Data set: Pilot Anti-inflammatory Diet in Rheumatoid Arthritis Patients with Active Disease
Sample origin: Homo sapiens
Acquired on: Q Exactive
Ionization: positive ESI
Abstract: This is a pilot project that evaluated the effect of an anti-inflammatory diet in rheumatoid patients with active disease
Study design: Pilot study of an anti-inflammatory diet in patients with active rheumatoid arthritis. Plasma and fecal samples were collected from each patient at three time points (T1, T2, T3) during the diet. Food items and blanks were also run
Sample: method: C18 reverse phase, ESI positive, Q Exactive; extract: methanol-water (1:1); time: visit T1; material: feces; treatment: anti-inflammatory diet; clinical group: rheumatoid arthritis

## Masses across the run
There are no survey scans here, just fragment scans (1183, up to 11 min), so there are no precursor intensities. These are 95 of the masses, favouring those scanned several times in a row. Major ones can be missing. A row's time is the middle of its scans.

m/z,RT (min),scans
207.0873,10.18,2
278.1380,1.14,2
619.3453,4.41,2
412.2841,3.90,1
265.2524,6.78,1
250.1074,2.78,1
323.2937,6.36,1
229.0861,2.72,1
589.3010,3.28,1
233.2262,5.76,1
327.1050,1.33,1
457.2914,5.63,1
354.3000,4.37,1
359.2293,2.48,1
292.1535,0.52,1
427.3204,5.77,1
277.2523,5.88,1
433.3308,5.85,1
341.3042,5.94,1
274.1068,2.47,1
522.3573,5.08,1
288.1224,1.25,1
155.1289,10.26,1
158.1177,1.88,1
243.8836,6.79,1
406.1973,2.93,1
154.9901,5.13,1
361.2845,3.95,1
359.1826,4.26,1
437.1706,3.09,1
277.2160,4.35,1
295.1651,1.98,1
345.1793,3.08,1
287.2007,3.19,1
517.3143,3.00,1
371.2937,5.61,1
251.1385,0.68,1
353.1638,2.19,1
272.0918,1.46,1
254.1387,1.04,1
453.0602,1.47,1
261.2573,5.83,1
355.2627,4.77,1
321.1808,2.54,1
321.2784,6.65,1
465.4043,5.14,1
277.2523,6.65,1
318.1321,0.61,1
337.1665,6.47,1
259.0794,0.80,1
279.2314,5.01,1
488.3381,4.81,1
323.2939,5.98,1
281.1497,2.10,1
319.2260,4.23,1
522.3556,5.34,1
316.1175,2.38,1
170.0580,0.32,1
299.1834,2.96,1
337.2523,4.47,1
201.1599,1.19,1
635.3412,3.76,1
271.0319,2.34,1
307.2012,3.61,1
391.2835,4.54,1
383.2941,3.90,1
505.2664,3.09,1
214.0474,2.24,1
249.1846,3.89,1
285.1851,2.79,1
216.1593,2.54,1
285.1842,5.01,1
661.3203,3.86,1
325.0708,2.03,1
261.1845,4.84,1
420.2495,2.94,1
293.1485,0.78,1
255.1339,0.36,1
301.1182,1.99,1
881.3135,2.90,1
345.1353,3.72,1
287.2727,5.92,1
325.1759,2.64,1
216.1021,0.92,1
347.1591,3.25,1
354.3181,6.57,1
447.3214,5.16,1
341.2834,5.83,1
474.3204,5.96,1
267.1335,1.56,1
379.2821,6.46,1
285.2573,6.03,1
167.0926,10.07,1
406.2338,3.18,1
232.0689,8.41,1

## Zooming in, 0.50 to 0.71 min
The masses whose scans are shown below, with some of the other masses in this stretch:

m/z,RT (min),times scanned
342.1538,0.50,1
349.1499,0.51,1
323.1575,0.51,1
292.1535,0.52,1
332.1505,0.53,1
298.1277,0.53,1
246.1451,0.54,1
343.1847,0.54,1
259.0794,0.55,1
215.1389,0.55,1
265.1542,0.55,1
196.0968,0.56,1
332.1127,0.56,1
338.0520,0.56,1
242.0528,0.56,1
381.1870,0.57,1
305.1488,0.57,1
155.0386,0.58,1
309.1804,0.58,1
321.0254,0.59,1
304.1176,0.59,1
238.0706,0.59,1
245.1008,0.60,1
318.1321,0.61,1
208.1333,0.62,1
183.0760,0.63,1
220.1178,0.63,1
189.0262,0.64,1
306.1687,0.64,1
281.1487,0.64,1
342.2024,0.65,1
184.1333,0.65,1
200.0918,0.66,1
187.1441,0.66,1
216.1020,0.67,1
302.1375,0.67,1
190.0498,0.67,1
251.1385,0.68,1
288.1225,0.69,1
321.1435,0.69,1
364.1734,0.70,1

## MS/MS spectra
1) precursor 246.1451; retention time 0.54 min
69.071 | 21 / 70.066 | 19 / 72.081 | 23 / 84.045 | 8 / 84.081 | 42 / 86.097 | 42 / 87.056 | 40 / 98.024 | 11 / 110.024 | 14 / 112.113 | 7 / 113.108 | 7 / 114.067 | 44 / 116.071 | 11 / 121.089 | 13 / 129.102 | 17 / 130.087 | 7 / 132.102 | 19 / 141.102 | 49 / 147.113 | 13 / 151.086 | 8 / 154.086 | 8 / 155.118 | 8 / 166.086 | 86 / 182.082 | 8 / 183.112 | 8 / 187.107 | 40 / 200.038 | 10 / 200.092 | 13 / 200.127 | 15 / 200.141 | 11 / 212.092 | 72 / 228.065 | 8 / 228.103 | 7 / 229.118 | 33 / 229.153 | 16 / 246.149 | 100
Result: Likely formula C10H19N3O4 ([M+H]+, ion C10H20N3O4+). Likely class: Carboxylic acids and derivatives.
Chance of each structure for C10H19N3O4 [M+H]+:
18% Asparaginyl-Isoleucine, CCC(C)C(NC(=O)C(N)CC(N)=O)C(=O)O
4% Asn-Leu, CC(C)CC(NC(=O)C(N)CC(N)=O)C(=O)O
78% none of these
Assigned peaks:
69.071 C5H9+
70.066 C4H8N+
72.081 C4H10N+
84.045 C4H6NO+
84.081 C5H10N+
86.097 C5H12N+
87.056 C3H7N2O+
98.024 C4H4NO2+
110.024 C5H4NO2+
112.113 C7H14N+
113.108 C6H13N2+
114.067 C4H8N3O+
121.089 C8H11N+•
129.102 C6H13N2O+
130.087 C6H12NO2+
132.102 C6H14NO2+
141.102 C7H13N2O+
147.113 C6H15N2O2+ loss of C4H5NO2
151.086 C8H11N2O+
154.086 C8H12NO2+ loss of C2H8N2O2
155.118 C8H15N2O+ loss of C2H5NO3
166.086 C9H12NO2+
182.082 C9H12NO3+
183.112 C9H15N2O2+ loss of CH5NO2
187.107 C8H15N2O3+ loss of C2H5NO
200.092 C9H14NO4+ loss of CH6N2
200.141 C9H18N3O2+ loss of CH2O2
229.118 C10H17N2O4+ loss of NH3

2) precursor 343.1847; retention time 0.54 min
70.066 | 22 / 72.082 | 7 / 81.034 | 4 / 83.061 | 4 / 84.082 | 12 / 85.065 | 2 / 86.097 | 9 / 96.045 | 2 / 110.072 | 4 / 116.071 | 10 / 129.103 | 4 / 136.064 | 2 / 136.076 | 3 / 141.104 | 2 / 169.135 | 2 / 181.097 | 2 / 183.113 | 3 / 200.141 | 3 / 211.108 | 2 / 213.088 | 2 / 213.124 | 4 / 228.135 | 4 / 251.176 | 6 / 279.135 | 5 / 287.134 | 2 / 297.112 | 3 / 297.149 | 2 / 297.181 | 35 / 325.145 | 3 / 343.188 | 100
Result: Best ion formula, uncertain: C16H27N2O6+.
Assigned peaks:
70.066 C4H8N+
72.082 C4H10N+
81.034 C5H5O+
83.061 C4H7N2+
84.082 C5H10N+
85.065 C5H9O+
86.097 C5H12N+
96.045 C5H6NO+
116.071 C5H10NO2+
129.103 C6H13N2O+
136.076 C8H10NO+
181.097 C9H13N2O2+
183.113 C9H15N2O2+
211.108 C10H15N2O3+
213.124 C10H17N2O3+
251.176 C14H23N2O2+ loss of C2H4O4
279.135 C14H19N2O4+
297.181 C15H25N2O4+ loss of CH2O2
343.188 C16H27N2O6+ (precursor)

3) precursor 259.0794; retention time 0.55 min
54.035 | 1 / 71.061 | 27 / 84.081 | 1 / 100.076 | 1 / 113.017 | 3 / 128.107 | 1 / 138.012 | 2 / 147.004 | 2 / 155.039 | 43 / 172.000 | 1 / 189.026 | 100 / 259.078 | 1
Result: Likely N=C(N)CCSCc1csc(N=C(N)N)n1 (C8H14N6S2, [M+H]+). Likely class: Azoles.
Chance of each structure for C8H14N6S2 [M+H]+:
72% N=C(N)CCSCc1csc(N=C(N)N)n1
28% none of these
Assigned peaks:
71.061 C3H7N2+
155.039 C5H7N4S+
189.026 C5H9N4S2+ loss of C3H6N2
259.078 C8H15N6S2+ (precursor)

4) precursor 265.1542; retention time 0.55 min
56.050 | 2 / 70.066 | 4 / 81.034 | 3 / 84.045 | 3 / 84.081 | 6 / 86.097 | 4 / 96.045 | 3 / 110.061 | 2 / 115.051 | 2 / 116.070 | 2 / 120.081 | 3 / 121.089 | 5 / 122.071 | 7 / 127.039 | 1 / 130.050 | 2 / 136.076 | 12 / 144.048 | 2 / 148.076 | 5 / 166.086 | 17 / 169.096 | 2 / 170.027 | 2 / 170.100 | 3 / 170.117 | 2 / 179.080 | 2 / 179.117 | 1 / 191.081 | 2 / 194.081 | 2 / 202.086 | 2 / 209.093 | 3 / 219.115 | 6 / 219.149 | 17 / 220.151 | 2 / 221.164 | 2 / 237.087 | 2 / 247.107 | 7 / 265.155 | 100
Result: Likely formula C14H20N2O3 ([M+H]+, ion C14H21N2O3+).
Assigned peaks:
56.050 C3H6N+
70.066 C4H8N+
81.034 C5H5O+
84.045 C4H6NO+
84.081 C5H10N+
86.097 C5H12N+
96.045 C5H6NO+
110.061 C6H8NO+
115.051 C4H7N2O2+
116.070 C5H10NO2+
120.081 C8H10N+
121.089 C8H11N+•
127.039 C6H7O3+
130.050 C5H8NO3+
136.076 C8H10NO+
148.076 C9H10NO+
166.086 C9H12NO2+ loss of C5H9NO
179.117 C10H15N2O+ loss of C4H6O2
191.081 C10H11N2O2+ loss of C4H10O
194.081 C10H12NO3+ loss of C4H9N
202.086 C12H12NO2+
209.093 C10H13N2O3+ loss of C4H8
219.149 C13H19N2O+ loss of CH2O2
221.164 C13H21N2O+ loss of CO2
265.155 C14H21N2O3+ (precursor)

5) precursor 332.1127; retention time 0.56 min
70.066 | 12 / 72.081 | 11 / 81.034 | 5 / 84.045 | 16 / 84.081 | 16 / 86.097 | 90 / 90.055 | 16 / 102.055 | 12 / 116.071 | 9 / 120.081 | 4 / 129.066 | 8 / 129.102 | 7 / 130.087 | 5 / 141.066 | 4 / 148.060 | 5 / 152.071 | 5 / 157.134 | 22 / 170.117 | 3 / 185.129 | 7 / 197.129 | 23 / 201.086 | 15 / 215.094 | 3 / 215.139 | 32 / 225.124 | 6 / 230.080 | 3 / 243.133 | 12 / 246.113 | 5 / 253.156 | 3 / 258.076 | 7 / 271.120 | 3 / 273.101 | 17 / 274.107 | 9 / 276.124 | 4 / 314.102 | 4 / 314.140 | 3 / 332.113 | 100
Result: Small ions: 157.134 C8H17N2O+, 152.071 C8H10NO2+, 130.087 C6H12NO2+, 129.102 C6H13N2O+, 129.066 C5H9N2O2+, 116.071 C5H10NO2+, 102.055 C4H8NO2+, 90.055 C3H8NO2+, 86.097 C5H12N+, 84.081 C5H10N+, 84.045 C4H6NO+, 81.034 C5H5O+, 72.081 C4H10N+, 70.066 C4H8N+. No formula scored well. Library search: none.

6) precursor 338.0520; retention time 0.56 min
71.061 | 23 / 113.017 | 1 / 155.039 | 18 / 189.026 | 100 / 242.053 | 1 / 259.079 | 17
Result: [M+H]+ of C8H15N7O2S3: famotidine, NC(N)=Nc1nc(CSCCC(N)=NS(N)(=O)=O)cs1. Likely class: Azoles.
Chance of each structure for C8H15N7O2S3 [M+H]+:
95% famotidine, NC(N)=Nc1nc(CSCCC(N)=NS(N)(=O)=O)cs1
5% none of these
Assigned peaks:
71.061 C3H7N2+
155.039 C5H7N4S+
189.026 C5H9N4S2+
259.079 C8H15N6S2+ loss of HNO2S

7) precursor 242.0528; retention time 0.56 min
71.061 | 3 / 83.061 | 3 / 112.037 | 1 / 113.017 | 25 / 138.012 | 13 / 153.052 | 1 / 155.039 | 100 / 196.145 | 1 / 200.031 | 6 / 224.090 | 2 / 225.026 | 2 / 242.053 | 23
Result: Likely N#CCCSCc1csc(N=C(N)N)n1 (C8H11N5S2, [M+H]+). Likely class: Azoles.
Chance of each structure for C8H11N5S2 [M+H]+:
73% N#CCCSCc1csc(N=C(N)N)n1
27% none of these
Assigned peaks:
113.017 C4H5N2S+
138.012 C5H4N3S+
155.039 C5H7N4S+ loss of C3H5NS
200.031 C7H10N3S2+ loss of CH2N2
242.053 C8H12N5S2+ (precursor)

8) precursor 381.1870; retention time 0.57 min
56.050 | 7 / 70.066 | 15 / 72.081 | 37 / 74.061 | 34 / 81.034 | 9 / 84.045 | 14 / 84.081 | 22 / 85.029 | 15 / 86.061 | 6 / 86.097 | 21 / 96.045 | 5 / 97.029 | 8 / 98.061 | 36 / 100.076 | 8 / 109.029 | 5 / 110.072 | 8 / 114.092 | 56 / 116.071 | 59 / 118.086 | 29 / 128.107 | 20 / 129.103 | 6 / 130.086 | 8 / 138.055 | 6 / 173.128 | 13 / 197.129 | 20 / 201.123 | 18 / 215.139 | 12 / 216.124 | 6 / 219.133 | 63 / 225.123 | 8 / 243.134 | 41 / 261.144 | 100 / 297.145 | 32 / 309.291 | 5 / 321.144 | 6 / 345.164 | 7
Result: Likely formula C15H28N2O9 ([M+H]+, ion C15H29N2O9+).
Assigned peaks:
56.050 C3H6N+
70.066 C4H8N+
72.081 C4H10N+
74.061 C3H8NO+
81.034 C5H5O+
84.045 C4H6NO+
84.081 C5H10N+
85.029 C4H5O2+
86.061 C4H8NO+
86.097 C5H12N+
96.045 C5H6NO+
97.029 C5H5O2+
98.061 C5H8NO+
100.076 C5H10NO+
109.029 C6H5O2+
114.092 C6H12NO+
116.071 C5H10NO2+
118.086 C5H12NO2+
128.107 C7H14NO+
129.103 C6H13N2O+
130.086 C6H12NO2+
138.055 C7H8NO2+
173.128 C8H17N2O2+
197.129 C10H17N2O2+
201.123 C9H17N2O3+
215.139 C10H19N2O3+
216.124 C10H18NO4+
219.133 C9H19N2O4+
243.134 C11H19N2O4+
261.144 C11H21N2O5+
297.145 C14H21N2O5+

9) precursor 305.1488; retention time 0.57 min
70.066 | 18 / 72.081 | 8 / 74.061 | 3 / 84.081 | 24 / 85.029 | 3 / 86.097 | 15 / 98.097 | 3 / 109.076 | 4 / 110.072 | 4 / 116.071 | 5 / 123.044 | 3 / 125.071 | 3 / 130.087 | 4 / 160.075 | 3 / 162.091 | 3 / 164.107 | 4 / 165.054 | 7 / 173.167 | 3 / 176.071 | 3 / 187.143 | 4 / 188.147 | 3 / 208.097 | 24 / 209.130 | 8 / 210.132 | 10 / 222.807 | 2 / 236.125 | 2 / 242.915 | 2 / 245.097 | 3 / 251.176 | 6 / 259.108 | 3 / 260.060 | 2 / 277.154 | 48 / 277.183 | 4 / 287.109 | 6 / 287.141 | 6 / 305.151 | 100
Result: Composition C16H21N2O4+; not identified further. A better scan would help confirm this.
Assigned peaks:
70.066 C4H8N+
72.081 C4H10N+
74.061 C3H8NO+
84.081 C5H10N+
85.029 C4H5O2+
86.097 C5H12N+
98.097 C6H12N+
109.076 C6H9N2+
116.071 C5H10NO2+
123.044 C7H7O2+
125.071 C6H9N2O+
130.087 C6H12NO2+
160.075 C10H10NO+
162.091 C10H12NO+
164.107 C10H14NO+
165.054 C9H9O3+
176.071 C10H10NO2+
208.097 C11H14NO3+ loss of C5H7NO
209.130 C11H17N2O2+ loss of C5H4O2
259.108 C14H15N2O3+ loss of C2H6O
277.154 C15H21N2O3+ loss of CO
305.151 C16H21N2O4+ (precursor)

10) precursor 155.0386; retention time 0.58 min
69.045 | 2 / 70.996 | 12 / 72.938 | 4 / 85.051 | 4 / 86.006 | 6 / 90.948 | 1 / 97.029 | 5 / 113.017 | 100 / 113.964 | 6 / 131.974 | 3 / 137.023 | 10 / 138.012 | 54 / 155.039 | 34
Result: Composition C5H7N4S+; not identified further. May be an in-source fragment.
Assigned peaks:
70.996 C3H3S+ loss of C2H4N4
86.006 C3H4NS+ loss of C2H3N3
113.017 C4H5N2S+ loss of CH2N2
138.012 C5H4N3S+ loss of NH3
155.039 C5H7N4S+ (precursor)

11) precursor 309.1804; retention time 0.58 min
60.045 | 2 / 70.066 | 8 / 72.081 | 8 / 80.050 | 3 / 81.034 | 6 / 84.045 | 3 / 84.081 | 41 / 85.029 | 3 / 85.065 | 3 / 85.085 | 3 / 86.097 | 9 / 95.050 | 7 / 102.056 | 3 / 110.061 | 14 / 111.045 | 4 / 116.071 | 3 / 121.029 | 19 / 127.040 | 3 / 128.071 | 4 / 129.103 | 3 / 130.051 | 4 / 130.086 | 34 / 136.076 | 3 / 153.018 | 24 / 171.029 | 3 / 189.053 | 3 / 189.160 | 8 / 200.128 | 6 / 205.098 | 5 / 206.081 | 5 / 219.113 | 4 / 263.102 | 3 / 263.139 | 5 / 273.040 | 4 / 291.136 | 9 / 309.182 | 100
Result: Best ion formula, uncertain: C16H25N2O4+.
Assigned peaks:
60.045 C2H6NO+
70.066 C4H8N+
72.081 C4H10N+
80.050 C5H6N+
81.034 C5H5O+
84.045 C4H6NO+
84.081 C5H10N+
85.029 C4H5O2+
85.065 C5H9O+
86.097 C5H12N+
95.050 C6H7O+
102.056 C4H8NO2+
110.061 C6H8NO+
111.045 C6H7O2+
116.071 C5H10NO2+
121.029 C7H5O2+
127.040 C6H7O3+
128.071 C6H10NO2+
129.103 C6H13N2O+
130.051 C5H8NO3+
130.086 C6H12NO2+
136.076 C8H10NO+
153.018 C7H5O4+
189.160 C9H21N2O2+
200.128 C10H18NO3+
205.098 C11H13N2O2+
206.081 C11H12NO3+
219.113 C12H15N2O2+ loss of C4H10O2
263.139 C14H19N2O3+ loss of C2H6O
309.182 C16H25N2O4+ (precursor)

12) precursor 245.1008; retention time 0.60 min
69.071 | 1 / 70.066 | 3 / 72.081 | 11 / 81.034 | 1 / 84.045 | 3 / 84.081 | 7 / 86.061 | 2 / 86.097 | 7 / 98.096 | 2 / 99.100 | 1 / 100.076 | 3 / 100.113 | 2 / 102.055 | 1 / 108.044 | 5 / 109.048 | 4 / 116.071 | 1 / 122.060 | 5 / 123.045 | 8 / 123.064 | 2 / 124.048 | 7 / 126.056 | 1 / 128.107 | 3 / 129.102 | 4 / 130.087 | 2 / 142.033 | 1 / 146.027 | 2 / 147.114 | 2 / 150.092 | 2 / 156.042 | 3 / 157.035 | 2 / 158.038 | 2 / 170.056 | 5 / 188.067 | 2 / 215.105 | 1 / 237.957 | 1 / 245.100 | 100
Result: [M+Na]+ of C10H14N4O2; best candidate, uncertain: Morinamide, O=C(NCN1CCOCC1)c1cnccn1.
Chance of each structure for C10H14N4O2 [M+Na]+:
56% Morinamide, O=C(NCN1CCOCC1)c1cnccn1
44% none of these
Assigned peaks:
69.071 C5H9+
70.066 C4H8N+
72.081 C4H10N+
81.034 C5H5O+
84.045 C4H6NO+
84.081 C5H10N+
86.061 C4H8NO+
86.097 C5H12N+
98.096 C6H12N+
100.076 C5H10NO+
102.055 C4H8NO2+
108.044 C6H6NO+
116.071 C5H10NO2+
122.060 C7H8NO+
123.045 C7H7O2+
124.048 C3H7N3NaO+
126.056 C6H8NO2+
128.107 C7H14NO+
129.102 C6H13N2O+
130.087 C6H12NO2+
150.092 C9H12NO+ loss of CH2N3NaO
156.042 C8H7NNaO+ loss of C2H7N3O
170.056 C7H7N4Na+•
188.067 C7H9N4NaO+•
245.100 C10H14N4NaO2+ (precursor)

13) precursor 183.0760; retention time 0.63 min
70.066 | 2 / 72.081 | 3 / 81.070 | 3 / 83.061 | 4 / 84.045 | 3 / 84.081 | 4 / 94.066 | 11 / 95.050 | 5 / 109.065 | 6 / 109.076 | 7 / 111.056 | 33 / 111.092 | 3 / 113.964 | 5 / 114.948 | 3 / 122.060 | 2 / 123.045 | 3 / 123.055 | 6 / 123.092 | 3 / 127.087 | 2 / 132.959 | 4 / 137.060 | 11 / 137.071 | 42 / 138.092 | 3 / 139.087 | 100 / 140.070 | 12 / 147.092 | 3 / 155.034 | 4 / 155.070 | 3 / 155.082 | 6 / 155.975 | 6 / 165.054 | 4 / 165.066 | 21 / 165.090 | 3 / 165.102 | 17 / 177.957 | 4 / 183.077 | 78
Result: Composition C8H11N2O3+; not identified further.
Assigned peaks:
94.066 C6H8N+ loss of C2H3NO3
95.050 C6H7O+ loss of C2H4N2O2
109.065 C7H9O+ loss of CH2N2O2
109.076 C6H9N2+ loss of C2H2O3
111.056 C5H7N2O+ loss of C3H4O2
123.055 C6H7N2O+ loss of C2H4O2
137.071 C7H9N2O+ loss of CH2O2
139.087 C7H11N2O+ loss of CO2
140.070 C7H10NO2+ loss of HNCO
155.082 C7H11N2O2+ loss of CO
165.066 C8H9N2O2+ loss of H2O
183.077 C8H11N2O3+ (precursor)

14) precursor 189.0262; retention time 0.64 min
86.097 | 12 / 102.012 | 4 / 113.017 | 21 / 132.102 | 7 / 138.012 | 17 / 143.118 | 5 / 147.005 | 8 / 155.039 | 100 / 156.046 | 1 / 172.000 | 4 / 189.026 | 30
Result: Likely formula C5H8N4S2 ([M+H]+, ion C5H9N4S2+). Likely class: Azoles.
Chance of each structure for C5H8N4S2 [M+H]+:
45% 2-[4-(sulfanylmethyl)-1,3-thiazol-2-yl]guanidine, NC(N)=Nc1nc(CS)cs1
55% none of these
Assigned peaks:
113.017 C4H5N2S+ loss of CH4N2S
138.012 C5H4N3S+
147.005 C4H7N2S2+ loss of CH2N2
155.039 C5H7N4S+ loss of H2S
189.026 C5H9N4S2+ (precursor)

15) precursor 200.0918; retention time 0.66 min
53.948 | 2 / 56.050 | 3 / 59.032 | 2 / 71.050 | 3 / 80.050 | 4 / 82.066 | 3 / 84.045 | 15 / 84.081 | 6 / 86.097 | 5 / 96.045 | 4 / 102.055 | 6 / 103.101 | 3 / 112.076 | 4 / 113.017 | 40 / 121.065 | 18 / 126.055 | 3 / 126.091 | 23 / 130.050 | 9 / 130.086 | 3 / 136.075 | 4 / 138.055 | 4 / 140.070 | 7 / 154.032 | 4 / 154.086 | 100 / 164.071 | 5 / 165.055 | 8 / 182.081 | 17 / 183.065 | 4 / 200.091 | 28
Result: Composition C9H14NO4+; not identified further. Likely class: Carboxylic acids and derivatives.
Assigned peaks:
84.045 C4H6NO+
84.081 C5H10N+
86.097 C5H12N+
102.055 C4H8NO2+ loss of C5H6O2
121.065 C8H9O+ loss of CH5NO3
126.091 C7H12NO+ loss of C2H2O3
130.050 C5H8NO3+ loss of C4H6O
136.075 C8H10NO+ loss of CH2O2 + H2O
138.055 C7H8NO2+ loss of C2H6O2
140.070 C7H10NO2+ loss of C2H4O2
154.086 C8H12NO2+ loss of CH2O2
164.071 C9H10NO2+ loss of 2 H2O
165.055 C9H9O3+ loss of H2O + NH3
182.081 C9H12NO3+ loss of H2O
200.091 C9H14NO4+ (precursor)

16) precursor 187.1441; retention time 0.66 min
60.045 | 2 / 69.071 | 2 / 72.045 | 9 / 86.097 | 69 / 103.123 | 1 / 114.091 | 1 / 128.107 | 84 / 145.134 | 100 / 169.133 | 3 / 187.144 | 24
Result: Neutral formula C9H18N2O2 ([M+H]+); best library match N-(5-acetamidopentyl)acetamide, SMILES CC(=O)NCCCCCNC(C)=O. Compound class: Carboxylic acids and derivatives.
Assigned peaks:
60.045 C2H6NO+
69.071 C5H9+
72.045 C3H6NO+
86.097 C5H12N+
128.107 C7H14NO+ loss of C2H5NO
145.134 C7H17N2O+ loss of C2H2O
169.133 C9H17N2O+ loss of H2O
187.144 C9H19N2O2+ (precursor)

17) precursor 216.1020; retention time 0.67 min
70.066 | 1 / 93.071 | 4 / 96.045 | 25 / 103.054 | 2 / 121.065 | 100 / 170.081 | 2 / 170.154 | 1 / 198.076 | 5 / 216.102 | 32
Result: Likely formula C13H13NO2 ([M+H]+, ion C13H14NO2+). Likely class: Pyridines and derivatives.
Chance of each structure for C13H14NO2 [M]+:
19% Oc1ccc(CC[n+]2cccc(O)c2)cc1 (in silico)
81% none of these
Assigned peaks:
96.045 C5H6NO+
121.065 C8H9O+ loss of C5H5NO
216.102 C13H14NO2+ (precursor)

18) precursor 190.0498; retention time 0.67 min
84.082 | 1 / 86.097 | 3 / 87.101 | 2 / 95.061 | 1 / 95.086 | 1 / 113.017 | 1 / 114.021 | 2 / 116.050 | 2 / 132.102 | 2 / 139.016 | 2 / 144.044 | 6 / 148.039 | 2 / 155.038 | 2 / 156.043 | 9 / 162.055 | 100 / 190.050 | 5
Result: Likely formula C10H7NO3 ([M+H]+, ion C10H8NO3+). A better scan would help confirm this.
Assigned peaks:
144.044 C9H6NO+ loss of CH2O2
162.055 C9H8NO2+ loss of CO
190.050 C10H8NO3+ (precursor)

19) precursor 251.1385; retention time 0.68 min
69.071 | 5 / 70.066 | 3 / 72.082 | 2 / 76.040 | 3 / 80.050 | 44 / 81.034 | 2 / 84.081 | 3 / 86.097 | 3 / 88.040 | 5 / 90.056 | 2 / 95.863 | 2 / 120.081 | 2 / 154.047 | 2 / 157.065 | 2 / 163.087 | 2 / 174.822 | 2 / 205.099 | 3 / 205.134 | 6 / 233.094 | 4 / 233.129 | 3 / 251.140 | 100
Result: Composition C13H19N2O3+; not identified further.
Chance of each structure for C13H19N2O3 [M]+:
17% O=C(O)CNC(=O)CCCCC[n+]1ccccc1 (in silico)
83% none of these
Assigned peaks:
69.071 C5H9+
70.066 C4H8N+
72.082 C4H10N+
76.040 C2H6NO2+
80.050 C5H6N+
81.034 C5H5O+
84.081 C5H10N+
86.097 C5H12N+
88.040 C3H6NO2+
90.056 C3H8NO2+
120.081 C8H10N+
157.065 C11H9O+
163.087 C9H11N2O+ loss of C4H8O2
205.134 C12H17N2O+ loss of CH2O2
233.129 C13H17N2O2+ loss of H2O
251.140 C13H19N2O3+ (precursor)

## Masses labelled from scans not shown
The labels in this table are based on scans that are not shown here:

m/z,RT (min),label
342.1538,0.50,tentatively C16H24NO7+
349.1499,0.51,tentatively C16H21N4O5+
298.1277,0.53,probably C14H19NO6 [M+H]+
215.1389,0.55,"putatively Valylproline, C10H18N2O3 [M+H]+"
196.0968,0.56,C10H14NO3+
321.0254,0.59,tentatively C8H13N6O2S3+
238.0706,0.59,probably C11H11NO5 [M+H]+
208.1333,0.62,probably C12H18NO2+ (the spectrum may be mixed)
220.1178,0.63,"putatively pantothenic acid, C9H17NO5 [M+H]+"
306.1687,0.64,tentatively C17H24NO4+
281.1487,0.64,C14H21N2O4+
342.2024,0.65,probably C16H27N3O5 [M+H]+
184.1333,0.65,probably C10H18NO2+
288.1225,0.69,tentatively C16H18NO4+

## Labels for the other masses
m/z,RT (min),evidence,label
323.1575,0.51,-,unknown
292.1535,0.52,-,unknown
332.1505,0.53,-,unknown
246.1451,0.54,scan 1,probably C10H19N3O4 [M+H]+
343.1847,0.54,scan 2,tentatively C16H27N2O6+
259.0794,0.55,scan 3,"likely N=C(N)CCSCc1csc(N=C(N)N)n1, C8H14N6S2 [M+H]+"
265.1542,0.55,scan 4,probably C14H20N2O3 [M+H]+
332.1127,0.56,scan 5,unknown
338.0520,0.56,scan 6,"famotidine, C8H15N7O2S3 [M+H]+"
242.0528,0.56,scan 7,"likely N#CCCSCc1csc(N=C(N)N)n1, C8H11N5S2 [M+H]+"
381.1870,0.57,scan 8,probably C15H28N2O9 [M+H]+
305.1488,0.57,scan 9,probably C16H21N2O4+
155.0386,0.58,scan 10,C5H7N4S+
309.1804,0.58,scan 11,tentatively C16H25N2O4+
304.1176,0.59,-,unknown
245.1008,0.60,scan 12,"tentatively Morinamide, C10H14N4O2 [M+Na]+"
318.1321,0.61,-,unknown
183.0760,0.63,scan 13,C8H11N2O3+
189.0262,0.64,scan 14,probably C5H8N4S2 [M+H]+
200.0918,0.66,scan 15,C9H14NO4+
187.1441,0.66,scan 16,"putatively N-(5-acetamidopentyl)acetamide, C9H18N2O2 [M+H]+"
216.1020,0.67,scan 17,probably C13H13NO2 [M+H]+
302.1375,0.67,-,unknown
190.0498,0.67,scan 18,probably C10H7NO3 [M+H]+
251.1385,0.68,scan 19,C13H19N2O3+
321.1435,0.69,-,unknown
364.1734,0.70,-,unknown